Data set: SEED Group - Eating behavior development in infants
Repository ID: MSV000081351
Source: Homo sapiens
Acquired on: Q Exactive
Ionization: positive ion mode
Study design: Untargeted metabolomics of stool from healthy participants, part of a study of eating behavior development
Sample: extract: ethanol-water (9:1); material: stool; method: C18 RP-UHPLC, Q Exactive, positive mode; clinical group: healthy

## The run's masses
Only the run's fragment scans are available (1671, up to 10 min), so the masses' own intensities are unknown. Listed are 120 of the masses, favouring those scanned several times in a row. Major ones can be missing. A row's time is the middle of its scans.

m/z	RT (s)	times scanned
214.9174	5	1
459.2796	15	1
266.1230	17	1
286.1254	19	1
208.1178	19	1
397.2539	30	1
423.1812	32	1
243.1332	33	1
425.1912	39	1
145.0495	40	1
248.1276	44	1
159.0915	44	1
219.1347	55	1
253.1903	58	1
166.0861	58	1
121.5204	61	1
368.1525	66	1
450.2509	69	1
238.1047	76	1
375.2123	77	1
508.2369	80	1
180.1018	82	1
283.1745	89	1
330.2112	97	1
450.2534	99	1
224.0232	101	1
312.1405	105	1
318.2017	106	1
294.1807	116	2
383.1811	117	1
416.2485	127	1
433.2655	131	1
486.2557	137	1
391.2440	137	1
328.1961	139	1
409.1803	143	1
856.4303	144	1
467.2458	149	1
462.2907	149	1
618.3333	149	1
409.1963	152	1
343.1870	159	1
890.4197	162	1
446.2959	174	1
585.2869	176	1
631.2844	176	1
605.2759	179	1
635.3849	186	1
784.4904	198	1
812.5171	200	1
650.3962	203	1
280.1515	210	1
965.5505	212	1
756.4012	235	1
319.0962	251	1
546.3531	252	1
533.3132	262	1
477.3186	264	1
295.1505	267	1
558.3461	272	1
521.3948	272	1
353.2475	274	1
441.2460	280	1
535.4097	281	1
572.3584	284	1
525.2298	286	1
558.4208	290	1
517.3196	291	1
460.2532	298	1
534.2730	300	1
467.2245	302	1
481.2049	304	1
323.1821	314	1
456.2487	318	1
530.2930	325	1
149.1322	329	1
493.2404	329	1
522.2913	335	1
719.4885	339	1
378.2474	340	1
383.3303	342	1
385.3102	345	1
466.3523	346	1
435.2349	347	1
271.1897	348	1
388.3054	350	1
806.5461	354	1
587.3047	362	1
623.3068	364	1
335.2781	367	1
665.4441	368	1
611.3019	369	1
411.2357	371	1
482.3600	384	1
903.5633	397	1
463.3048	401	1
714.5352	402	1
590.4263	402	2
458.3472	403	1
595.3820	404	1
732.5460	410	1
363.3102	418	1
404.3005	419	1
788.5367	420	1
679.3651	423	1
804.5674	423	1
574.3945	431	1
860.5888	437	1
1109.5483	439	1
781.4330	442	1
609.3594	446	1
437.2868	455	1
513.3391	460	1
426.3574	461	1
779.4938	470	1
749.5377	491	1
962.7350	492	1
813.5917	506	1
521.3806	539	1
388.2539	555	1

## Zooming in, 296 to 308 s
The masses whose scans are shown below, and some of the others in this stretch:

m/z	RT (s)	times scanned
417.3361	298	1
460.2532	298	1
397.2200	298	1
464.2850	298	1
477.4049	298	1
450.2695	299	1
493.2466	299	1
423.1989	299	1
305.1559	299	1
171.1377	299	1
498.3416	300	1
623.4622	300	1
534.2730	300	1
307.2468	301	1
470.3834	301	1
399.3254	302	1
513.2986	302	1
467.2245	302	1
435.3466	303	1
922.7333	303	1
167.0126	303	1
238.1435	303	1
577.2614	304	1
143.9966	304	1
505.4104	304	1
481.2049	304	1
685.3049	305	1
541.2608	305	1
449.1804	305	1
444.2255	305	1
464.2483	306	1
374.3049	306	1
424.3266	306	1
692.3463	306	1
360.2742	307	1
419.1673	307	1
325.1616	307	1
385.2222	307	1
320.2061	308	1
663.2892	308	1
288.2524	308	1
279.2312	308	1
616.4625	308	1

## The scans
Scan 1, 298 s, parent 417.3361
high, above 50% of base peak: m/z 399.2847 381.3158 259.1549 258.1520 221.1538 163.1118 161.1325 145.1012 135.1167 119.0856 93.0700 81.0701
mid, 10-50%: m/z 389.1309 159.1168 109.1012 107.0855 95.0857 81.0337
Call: Ion formula C27H45O3+; adduct and structure open. Class: Steroids and steroid derivatives.
Structure candidates for C27H44O3 [M+H]+, most likely first: Secalciferol, C=C1CCC(O)CC1=CC=C1CCCC2(C)C1CCC2C(C)CCC(O)C(C)(C)O 0.26; epoxy-7alpha-hydroxycholesterol, CC(CCC1OC1(C)C)C1CCC2C3C(O)C=C4CC(O)CCC4(C)C3CCC12C 0.08; C=C(C)C(=O)CCC(C)C1CCC2C3C(O)CC4CC(O)CCC4(C)C3CCC12C 0.06; Calcitriol, C=C1C(=CC=C2CCCC3(C)C2CCC3C(C)CCCC(C)(C)O)CC(O)CC1O 0.04; C=C(C)C(=O)CCC(C)C1CCC2C3CC(O)C4CC(O)CCC4(C)C3CCC12C (in silico) 0.03; none of these 0.53
Peak assignments: 381.3158 C27H41O+ (loss of 2 H2O); 221.1538 C14H21O2+ (loss of C13H24O); 163.1118 C11H15O+; 161.1325 C12H17+; 159.1168 C12H15+; 145.1012 C11H13+; 135.1167 C10H15+; 119.0856 C9H11+; 109.1012 C8H13+; 107.0855 C8H11+; 95.0857 C7H11+; 93.0700 C7H9+; 81.0701 C6H9+; 81.0337 C5H5O+

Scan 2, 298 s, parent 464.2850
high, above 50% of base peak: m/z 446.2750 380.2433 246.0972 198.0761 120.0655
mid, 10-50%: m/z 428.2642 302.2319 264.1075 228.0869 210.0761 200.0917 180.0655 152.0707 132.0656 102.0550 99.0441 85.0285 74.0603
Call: Best ion formula, uncertain: C22H42NO9+.
Peak assignments: 446.2750 C22H40NO8+ (loss of H2O); 428.2642 C22H38NO7+ (loss of 2 H2O); 380.2433 C21H34NO5+; 302.2319 C16H32NO4+ (loss of C6H10O5); 264.1075 C10H18NO7+; 246.0972 C10H16NO6+; 228.0869 C10H14NO5+; 210.0761 C10H12NO4+; 200.0917 C9H14NO4+; 198.0761 C9H12NO4+; 180.0655 C9H10NO3+; 152.0707 C8H10NO2+; 132.0656 C5H10NO3+; 120.0655 C4H10NO3+; 102.0550 C4H8NO2+; 99.0441 C5H7O2+; 85.0285 C4H5O2+; 74.0603 C3H8NO+

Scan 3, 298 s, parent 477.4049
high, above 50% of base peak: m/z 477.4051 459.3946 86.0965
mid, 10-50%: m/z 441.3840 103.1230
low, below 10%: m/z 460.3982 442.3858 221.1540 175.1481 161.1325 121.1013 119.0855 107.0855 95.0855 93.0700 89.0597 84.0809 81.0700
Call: Ion C29H53N2O3+, likely [M+H]+ of C29H52N2O3; structure open. Class: Steroids and steroid derivatives.
Structure candidates for C29H52N2O3 [M+H]+, most likely first: CC(CCC(=O)NCCCCCN)C1CCC2C3CC(O)C4CC(O)CCC4(C)C3CCC12C (in silico) 0.19; none of these 0.81
Peak assignments: 477.4051 C29H53N2O3+ (precursor); 459.3946 C29H51N2O2+ (loss of H2O); 441.3840 C29H49N2O+ (loss of 2 H2O); 221.1540 C14H21O2+; 175.1481 C13H19+; 161.1325 C12H17+; 121.1013 C9H13+; 119.0855 C9H11+; 107.0855 C8H11+; 103.1230 C5H15N2+; 95.0855 C7H11+; 93.0700 C7H9+; 86.0965 C5H12N+; 84.0809 C5H10N+; 81.0700 C6H9+

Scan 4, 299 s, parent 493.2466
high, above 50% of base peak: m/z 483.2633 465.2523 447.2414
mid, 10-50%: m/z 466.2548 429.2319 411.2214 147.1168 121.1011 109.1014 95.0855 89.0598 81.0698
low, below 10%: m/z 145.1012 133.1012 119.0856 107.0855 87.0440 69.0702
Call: Mass differences fit CO to 465.2523, CH2O2 to 447.2414, CH2O2 + H2O to 429.2319. By mass alone: 147.1168 C11H15+, 145.1012 C11H13+, 121.1011 C9H13+, 119.0856 C9H11+, 109.1014 C8H13+, 107.0855 C8H11+, 95.0855 C7H11+, 89.0598 C4H9O2+, 87.0440 C4H7O2+, 81.0698 C6H9+, 69.0702 C5H9+. Possible markers: 89.0598 (polyethylene glycol unit). Formula: undetermined. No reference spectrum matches.

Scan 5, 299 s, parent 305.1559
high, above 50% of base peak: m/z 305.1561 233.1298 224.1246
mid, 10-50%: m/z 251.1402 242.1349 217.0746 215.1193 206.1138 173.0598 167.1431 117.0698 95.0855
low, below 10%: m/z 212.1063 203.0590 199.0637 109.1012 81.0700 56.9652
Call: Best ion formula, uncertain: C12H26NaO7+. Another ion of the same compound would help confirm this.

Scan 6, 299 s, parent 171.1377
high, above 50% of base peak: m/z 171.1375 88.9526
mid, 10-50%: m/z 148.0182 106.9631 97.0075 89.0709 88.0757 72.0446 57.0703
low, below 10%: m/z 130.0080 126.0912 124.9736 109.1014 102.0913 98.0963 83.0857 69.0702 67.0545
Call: Ion formula C10H19O2+; adduct and structure open.

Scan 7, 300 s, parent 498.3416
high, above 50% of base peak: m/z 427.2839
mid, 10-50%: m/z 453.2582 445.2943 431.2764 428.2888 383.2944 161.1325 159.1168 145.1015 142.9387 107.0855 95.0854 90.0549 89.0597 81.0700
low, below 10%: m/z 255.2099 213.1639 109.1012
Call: Ion formula C27H48NO7+; adduct and structure open. Class: Steroids and steroid derivatives.
Peak assignments: 445.2943 C27H41O5+ (loss of 2 H2O + NH3); 427.2839 C27H39O4+; 383.2944 C26H39O2+; 255.2099 C19H27+; 213.1639 C16H21+; 161.1325 C12H17+; 159.1168 C12H15+; 145.1015 C11H13+; 109.1012 C8H13+; 107.0855 C8H11+; 95.0854 C7H11+; 81.0700 C6H9+

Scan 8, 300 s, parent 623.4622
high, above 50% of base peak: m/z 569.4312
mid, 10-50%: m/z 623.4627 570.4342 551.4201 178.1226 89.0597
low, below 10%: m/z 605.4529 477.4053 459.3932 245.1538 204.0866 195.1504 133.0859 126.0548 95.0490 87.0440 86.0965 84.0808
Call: Ion C35H63N2O7+; neutral C35H62N2O7, RDBE 6; structure open.
Peak assignments: 623.4627 C35H63N2O7+ (precursor); 605.4529 C35H61N2O6+ (loss of H2O); 569.4312 C35H57N2O4+ (loss of 3 H2O); 551.4201 C35H55N2O3+; 477.4053 C29H53N2O3+ (loss of C6H10O4); 459.3932 C29H51N2O2+ (loss of C6H12O5); 245.1538 C16H21O2+; 204.0866 C8H14NO5+; 178.1226 C11H16NO+; 126.0548 C6H8NO2+; 95.0490 C6H7O+; 87.0440 C4H7O2+; 86.0965 C5H12N+; 84.0808 C5H10N+

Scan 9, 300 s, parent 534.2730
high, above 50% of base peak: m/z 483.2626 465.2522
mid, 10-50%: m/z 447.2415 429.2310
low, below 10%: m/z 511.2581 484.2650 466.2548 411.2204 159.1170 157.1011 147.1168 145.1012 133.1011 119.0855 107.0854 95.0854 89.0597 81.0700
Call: Best ion formula, uncertain: C25H44NO9S+.
Peak assignments: 465.2522 C22H41O8S+ (loss of C3H3NO); 447.2415 C22H39O7S+ (loss of C3H5NO2); 429.2310 C22H37O6S+ (loss of C3H7NO3); 411.2204 C22H35O5S+ (loss of C3H9NO4); 159.1170 C12H15+; 157.1011 C12H13+; 147.1168 C11H15+; 145.1012 C11H13+; 119.0855 C9H11+; 107.0854 C8H11+; 95.0854 C7H11+; 89.0597 C4H9O2+; 81.0700 C6H9+

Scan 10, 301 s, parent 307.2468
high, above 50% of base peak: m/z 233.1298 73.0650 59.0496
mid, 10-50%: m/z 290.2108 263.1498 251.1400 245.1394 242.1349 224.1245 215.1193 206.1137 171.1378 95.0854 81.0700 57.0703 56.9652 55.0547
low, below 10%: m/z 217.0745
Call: Best ion formula, uncertain: C16H35O5+.

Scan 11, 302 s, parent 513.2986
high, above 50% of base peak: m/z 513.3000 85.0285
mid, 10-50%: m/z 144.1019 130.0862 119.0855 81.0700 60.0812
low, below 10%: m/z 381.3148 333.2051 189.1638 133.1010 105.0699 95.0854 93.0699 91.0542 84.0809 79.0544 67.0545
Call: Candidate ion formulas, none certain: C26H45N2O6S+, score 0.54. If C26H45N2O6S+: assigned ions: 333.2051 C20H29O4+, 189.1638 C14H21+, 144.1019 C7H14NO2+, 130.0862 C6H12NO2+, 119.0855 C9H11+, 105.0699 C8H9+, 95.0854 C7H11+, 93.0699 C7H9+, 91.0542 C7H7+, 85.0285 C4H5O2+, 84.0809 C5H10N+, 81.0700 C6H9+, 79.0544 C6H7+, 67.0545 C5H7+, 60.0812 C3H10N+. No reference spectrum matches.

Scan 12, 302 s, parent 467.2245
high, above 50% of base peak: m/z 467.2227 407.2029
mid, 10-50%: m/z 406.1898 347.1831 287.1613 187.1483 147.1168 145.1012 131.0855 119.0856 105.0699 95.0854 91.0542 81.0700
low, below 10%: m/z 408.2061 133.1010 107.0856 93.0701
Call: Ion C22H36NaO9+, likely [M+Na]+ of C22H36O9; structure open.
Peak assignments: 467.2227 C22H36NaO9+ (precursor); 407.2029 C20H32NaO7+ (loss of C2H4O2); 347.1831 C18H28NaO5+ (loss of C4H8O4); 287.1613 C16H24NaO3+ (loss of C6H12O6); 187.1483 C14H19+; 147.1168 C11H15+; 145.1012 C11H13+; 131.0855 C10H11+; 119.0856 C9H11+; 107.0856 C8H11+; 105.0699 C8H9+; 95.0854 C7H11+; 93.0701 C7H9+; 91.0542 C7H7+; 81.0700 C6H9+

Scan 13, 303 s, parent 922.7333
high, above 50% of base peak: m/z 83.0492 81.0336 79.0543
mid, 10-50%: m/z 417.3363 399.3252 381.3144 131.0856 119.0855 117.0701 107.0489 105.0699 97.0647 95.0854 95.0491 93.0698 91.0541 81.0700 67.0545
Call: [2M+NH4]+ of C27H48O5; a weak lead is 5beta-cholestane-3alpha,7alpha,12alpha,24,26-pentol, CC(CO)C(O)CCC(C)C1CCC2C3C(O)CC4CC(O)CCC4(C)C3CC(O)C12C or something close to it. Class: Steroids and steroid derivatives. Another ion of the same compound would help confirm this.
Peak assignments: 417.3363 C27H45O3+; 399.3252 C27H43O2+; 381.3144 C27H41O+; 131.0856 C10H11+; 119.0855 C9H11+; 117.0701 C9H9+; 107.0489 C7H7O+; 105.0699 C8H9+; 97.0647 C6H9O+; 95.0854 C7H11+; 95.0491 C6H7O+; 93.0698 C7H9+; 91.0541 C7H7+; 83.0492 C5H7O+; 81.0700 C6H9+; 81.0336 C5H5O+; 79.0543 C6H7+; 67.0545 C5H7+

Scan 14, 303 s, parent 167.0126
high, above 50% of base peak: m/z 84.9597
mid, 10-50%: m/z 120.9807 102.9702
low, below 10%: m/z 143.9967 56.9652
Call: Likely inorganic or metal-containing ion.

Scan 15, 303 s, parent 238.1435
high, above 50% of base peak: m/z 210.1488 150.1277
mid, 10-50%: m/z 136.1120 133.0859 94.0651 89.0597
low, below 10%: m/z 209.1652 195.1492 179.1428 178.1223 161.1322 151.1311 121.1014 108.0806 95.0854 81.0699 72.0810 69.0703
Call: Ion C13H20NO3+, likely [M+H]+ of C13H19NO3; structure open.
Peak assignments: 210.1488 C12H20NO2+ (loss of CO); 179.1428 C12H19O+ (loss of CHNO2); 178.1223 C11H16NO+ (loss of C2H4O2); 161.1322 C12H17+ (loss of CH3NO3); 150.1277 C10H16N+ (loss of C3H4O3); 136.1120 C9H14N+ (loss of C4H6O3); 121.1014 C9H13+ (loss of C4H7NO3); 108.0806 C7H10N+ (loss of C6H10O3); 95.0854 C7H11+ (loss of C6H9NO3); 94.0651 C6H8N+ (loss of C7H12O3); 81.0699 C6H9+ (loss of C7H11NO3); 72.0810 C4H10N+ (loss of C9H10O3); 69.0703 C5H9+ (loss of C8H11NO3)

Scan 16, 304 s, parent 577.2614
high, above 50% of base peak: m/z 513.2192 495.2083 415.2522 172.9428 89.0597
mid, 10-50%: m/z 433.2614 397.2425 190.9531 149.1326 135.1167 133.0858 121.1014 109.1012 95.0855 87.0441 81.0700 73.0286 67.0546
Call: By mass alone: 149.1326 C11H17+, 135.1167 C10H15+, 121.1014 C9H13+, 109.1012 C8H13+, 95.0855 C7H11+, 89.0597 C4H9O2+, 87.0441 C4H7O2+, 81.0700 C6H9+, 73.0286 C3H5O2+, 67.0546 C5H7+. Possible markers: 89.0597 (polyethylene glycol unit). Formula: undetermined. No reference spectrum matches.

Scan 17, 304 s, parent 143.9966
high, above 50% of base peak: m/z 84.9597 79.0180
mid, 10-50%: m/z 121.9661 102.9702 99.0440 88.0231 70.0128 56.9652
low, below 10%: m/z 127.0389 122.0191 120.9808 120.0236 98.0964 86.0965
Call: By mass alone: 79.0180 C5H3O+. Formula: undetermined. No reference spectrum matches.

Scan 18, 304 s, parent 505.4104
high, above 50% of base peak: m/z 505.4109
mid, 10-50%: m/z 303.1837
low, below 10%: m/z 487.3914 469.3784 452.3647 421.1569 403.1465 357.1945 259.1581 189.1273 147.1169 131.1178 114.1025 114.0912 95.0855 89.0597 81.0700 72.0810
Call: Best ion formula, uncertain: C29H53N4O3+. Class: Steroids and steroid derivatives.
Peak assignments: 505.4109 C29H53N4O3+ (precursor); 452.3647 C29H46N3O+ (loss of 2 H2O + NH3); 303.1837 C18H25NO3+•; 189.1273 C13H17O+; 147.1169 C11H15+; 131.1178 C6H15N2O+; 114.1025 C5H12N3+; 114.0912 C6H12NO+; 95.0855 C7H11+; 81.0700 C6H9+; 72.0810 C4H10N+

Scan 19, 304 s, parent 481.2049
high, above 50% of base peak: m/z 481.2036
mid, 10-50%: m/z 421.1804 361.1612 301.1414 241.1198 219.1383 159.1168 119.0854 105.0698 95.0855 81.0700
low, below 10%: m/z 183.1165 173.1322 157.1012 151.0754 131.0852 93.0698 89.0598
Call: Ion C22H34NaO10+, likely [M+Na]+ of C22H34O10; structure open.
Peak assignments: 481.2036 C22H34NaO10+ (precursor); 361.1612 C18H26NaO6+ (loss of C4H8O4); 301.1414 C16H22NaO4+ (loss of C6H12O6); 241.1198 C14H18NaO2+; 219.1383 C14H19O2+; 183.1165 C14H15+; 173.1322 C13H17+; 159.1168 C12H15+; 157.1012 C12H13+; 151.0754 C9H11O2+; 131.0852 C10H11+; 119.0854 C9H11+; 105.0698 C8H9+; 95.0855 C7H11+; 93.0698 C7H9+; 89.0598 C4H9O2+; 81.0700 C6H9+

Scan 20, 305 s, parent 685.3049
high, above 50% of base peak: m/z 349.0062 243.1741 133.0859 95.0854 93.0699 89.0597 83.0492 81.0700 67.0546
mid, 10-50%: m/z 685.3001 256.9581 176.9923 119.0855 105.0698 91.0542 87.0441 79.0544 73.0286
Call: By mass alone: 119.0855 C9H11+, 105.0698 C8H9+, 95.0854 C7H11+, 93.0699 C7H9+, 91.0542 C7H7+, 89.0597 C4H9O2+, 87.0441 C4H7O2+, 83.0492 C5H7O+, 81.0700 C6H9+, 79.0544 C6H7+, 73.0286 C3H5O2+, 67.0546 C5H7+. Possible markers: 91.0542 (benzyl or tropylium), 89.0597 (polyethylene glycol unit). Formula: undetermined. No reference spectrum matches.

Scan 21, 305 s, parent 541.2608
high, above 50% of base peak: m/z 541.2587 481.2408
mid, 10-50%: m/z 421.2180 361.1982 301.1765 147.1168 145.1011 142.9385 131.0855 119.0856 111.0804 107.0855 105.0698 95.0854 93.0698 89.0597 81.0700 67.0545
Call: Mass differences fit C2H4O2 to 481.2408, C6H12O6 to 361.1982. By mass alone: 147.1168 C11H15+, 145.1011 C11H13+, 131.0855 C10H11+, 119.0856 C9H11+, 111.0804 C7H11O+, 107.0855 C8H11+, 105.0698 C8H9+, 95.0854 C7H11+, 93.0698 C7H9+, 89.0597 C4H9O2+, 81.0700 C6H9+, 67.0545 C5H7+. Possible markers: 89.0597 (polyethylene glycol unit). Candidate ion formulas, none certain: C25H42NaO11+, score 0.32. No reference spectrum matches.

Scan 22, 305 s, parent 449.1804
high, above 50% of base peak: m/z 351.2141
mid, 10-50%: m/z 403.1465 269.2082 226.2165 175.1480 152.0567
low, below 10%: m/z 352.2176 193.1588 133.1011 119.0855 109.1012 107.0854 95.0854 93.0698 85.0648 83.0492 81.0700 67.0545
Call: By mass alone: 119.0855 C9H11+, 109.1012 C8H13+, 107.0854 C8H11+, 95.0854 C7H11+, 93.0698 C7H9+, 85.0648 C5H9O+, 83.0492 C5H7O+, 81.0700 C6H9+. Formula: undetermined. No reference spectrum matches.

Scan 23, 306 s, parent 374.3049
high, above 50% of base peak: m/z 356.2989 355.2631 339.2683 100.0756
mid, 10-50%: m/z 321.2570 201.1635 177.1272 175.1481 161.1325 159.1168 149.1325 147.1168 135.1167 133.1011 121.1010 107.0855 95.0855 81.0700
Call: Best ion formula, uncertain: C24H40NO2+.
Structure candidates, most likely first: CC(CCC(N)=O)C1CCC2C3CC=C4CC(O)CCC4(C)C3CCC12C as [M+H]+ 0.16; CC(CCC(N)=O)C1CCC2C3CC(O)C4CC(O)CCC4(C)C3CCC12C as [M+H-H2O]+ (in silico) 0.05; none of these 0.79
Peak assignments: 339.2683 C24H35O+ (loss of H2O + NH3); 321.2570 C24H33+ (loss of 2 H2O + NH3); 201.1635 C15H21+ (loss of C9H19NO2); 177.1272 C12H17O+ (loss of C12H23NO); 175.1481 C13H19+ (loss of C11H21NO2); 161.1325 C12H17+; 159.1168 C12H15+; 149.1325 C11H17+; 147.1168 C11H15+; 135.1167 C10H15+; 121.1010 C9H13+; 107.0855 C8H11+; 100.0756 C5H10NO+; 95.0855 C7H11+; 81.0700 C6H9+

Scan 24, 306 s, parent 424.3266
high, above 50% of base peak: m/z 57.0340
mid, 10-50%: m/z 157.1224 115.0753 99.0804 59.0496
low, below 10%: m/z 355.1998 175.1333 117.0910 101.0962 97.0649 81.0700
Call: Tentatively C=CCOCC(C)OCC(C)OCC(C)OCC(C)OCC(C)OCC(C)O (C21H42O7, [M+NH4]+). Class: Organooxygen compounds.
Structure candidates for C21H42O7 [M+NH4]+, most likely first: C=CCOCC(C)OCC(C)OCC(C)OCC(C)OCC(C)OCC(C)O 0.61; C=CCOC(C)COC(C)COC(C)COC(C)COC(C)COC(C)CO (in silico) 0.03; none of these 0.36
Peak assignments: 157.1224 C9H17O2+; 117.0910 C6H13O2+; 115.0753 C6H11O2+; 101.0962 C6H13O+; 99.0804 C6H11O+; 81.0700 C6H9+; 59.0496 C3H7O+; 57.0340 C3H5O+

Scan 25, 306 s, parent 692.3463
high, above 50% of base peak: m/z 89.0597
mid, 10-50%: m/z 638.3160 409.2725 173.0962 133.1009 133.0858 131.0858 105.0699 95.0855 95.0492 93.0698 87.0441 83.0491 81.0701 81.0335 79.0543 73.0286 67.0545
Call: Mass differences fit 3 H2O to 638.3160. By mass alone: 131.0858 C10H11+, 105.0699 C8H9+, 95.0855 C7H11+, 95.0492 C6H7O+, 93.0698 C7H9+, 89.0597 C4H9O2+, 87.0441 C4H7O2+, 83.0491 C5H7O+, 81.0701 C6H9+, 81.0335 C5H5O+, 79.0543 C6H7+, 73.0286 C3H5O2+, 67.0545 C5H7+. Possible markers: 89.0597 (polyethylene glycol unit). Candidate ion formulas, none certain: C30H55NNaO15+, score 0.27. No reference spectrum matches.

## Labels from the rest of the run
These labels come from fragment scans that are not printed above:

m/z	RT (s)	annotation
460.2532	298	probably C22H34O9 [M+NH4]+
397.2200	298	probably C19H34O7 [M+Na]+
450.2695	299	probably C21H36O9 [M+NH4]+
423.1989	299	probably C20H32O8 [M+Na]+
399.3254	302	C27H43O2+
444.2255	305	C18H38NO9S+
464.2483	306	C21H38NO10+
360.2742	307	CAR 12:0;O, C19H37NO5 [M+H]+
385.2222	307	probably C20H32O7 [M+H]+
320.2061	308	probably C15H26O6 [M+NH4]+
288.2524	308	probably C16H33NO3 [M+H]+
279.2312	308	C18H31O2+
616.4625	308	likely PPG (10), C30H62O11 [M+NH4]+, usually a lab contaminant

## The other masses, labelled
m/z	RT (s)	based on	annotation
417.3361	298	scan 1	C27H45O3+
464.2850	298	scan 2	tentatively C22H42NO9+
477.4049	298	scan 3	probably C29H52N2O3 [M+H]+
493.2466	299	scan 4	unlabelled
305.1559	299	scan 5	tentatively C12H26NaO7+
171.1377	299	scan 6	probably C10H19O2+
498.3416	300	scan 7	C27H48NO7+
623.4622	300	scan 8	C35H63N2O7+
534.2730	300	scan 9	tentatively C25H44NO9S+
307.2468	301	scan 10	tentatively C16H35O5+
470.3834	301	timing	probably [M+NH4]+ of the molecule that gives 922.7333 (C27H48O5)
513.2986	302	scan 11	unlabelled
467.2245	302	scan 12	probably C22H36O9 [M+Na]+
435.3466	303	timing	probably [M+H-H2O]+ of the molecule that gives 922.7333 (C27H48O5)
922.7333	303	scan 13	tentatively 5beta-cholestane-3alpha,7alpha,12alpha,24,26-pentol or an isomer, C27H48O5 [2M+NH4]+
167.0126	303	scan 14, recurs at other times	probably an inorganic or metal-containing ion (perhaps background, or a peak's tail)
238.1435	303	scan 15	probably C13H19NO3 [M+H]+
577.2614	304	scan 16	unlabelled
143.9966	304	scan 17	unlabelled
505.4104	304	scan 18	tentatively C29H53N4O3+
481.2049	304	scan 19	probably C22H34O10 [M+Na]+
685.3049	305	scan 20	unlabelled
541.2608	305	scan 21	unlabelled
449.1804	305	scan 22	unlabelled
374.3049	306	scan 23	tentatively C24H40NO2+
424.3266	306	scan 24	tentatively C=CCOCC(C)OCC(C)OCC(C)OCC(C)OCC(C)OCC(C)O, C21H42O7 [M+NH4]+, usually a lab contaminant
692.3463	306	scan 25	unlabelled
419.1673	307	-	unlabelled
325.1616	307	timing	probably [M+Na]+ of the molecule that gives 320.2061 (C15H26O6)
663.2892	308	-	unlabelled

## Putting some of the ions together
- At 303 s, 3 masses probably come from one molecule, tentatively 5beta-cholestane-3alpha,7alpha,12alpha,24,26-pentol or an isomer (C27H48O5): 922.7333 [2M+NH4]+, 470.3834 [M+NH4]+ and 435.3466 [M+H-H2O]+.
- At 308 s, 2 masses probably come from one molecule, C15H26O6: 320.2061 [M+NH4]+ and 325.1616 [M+Na]+.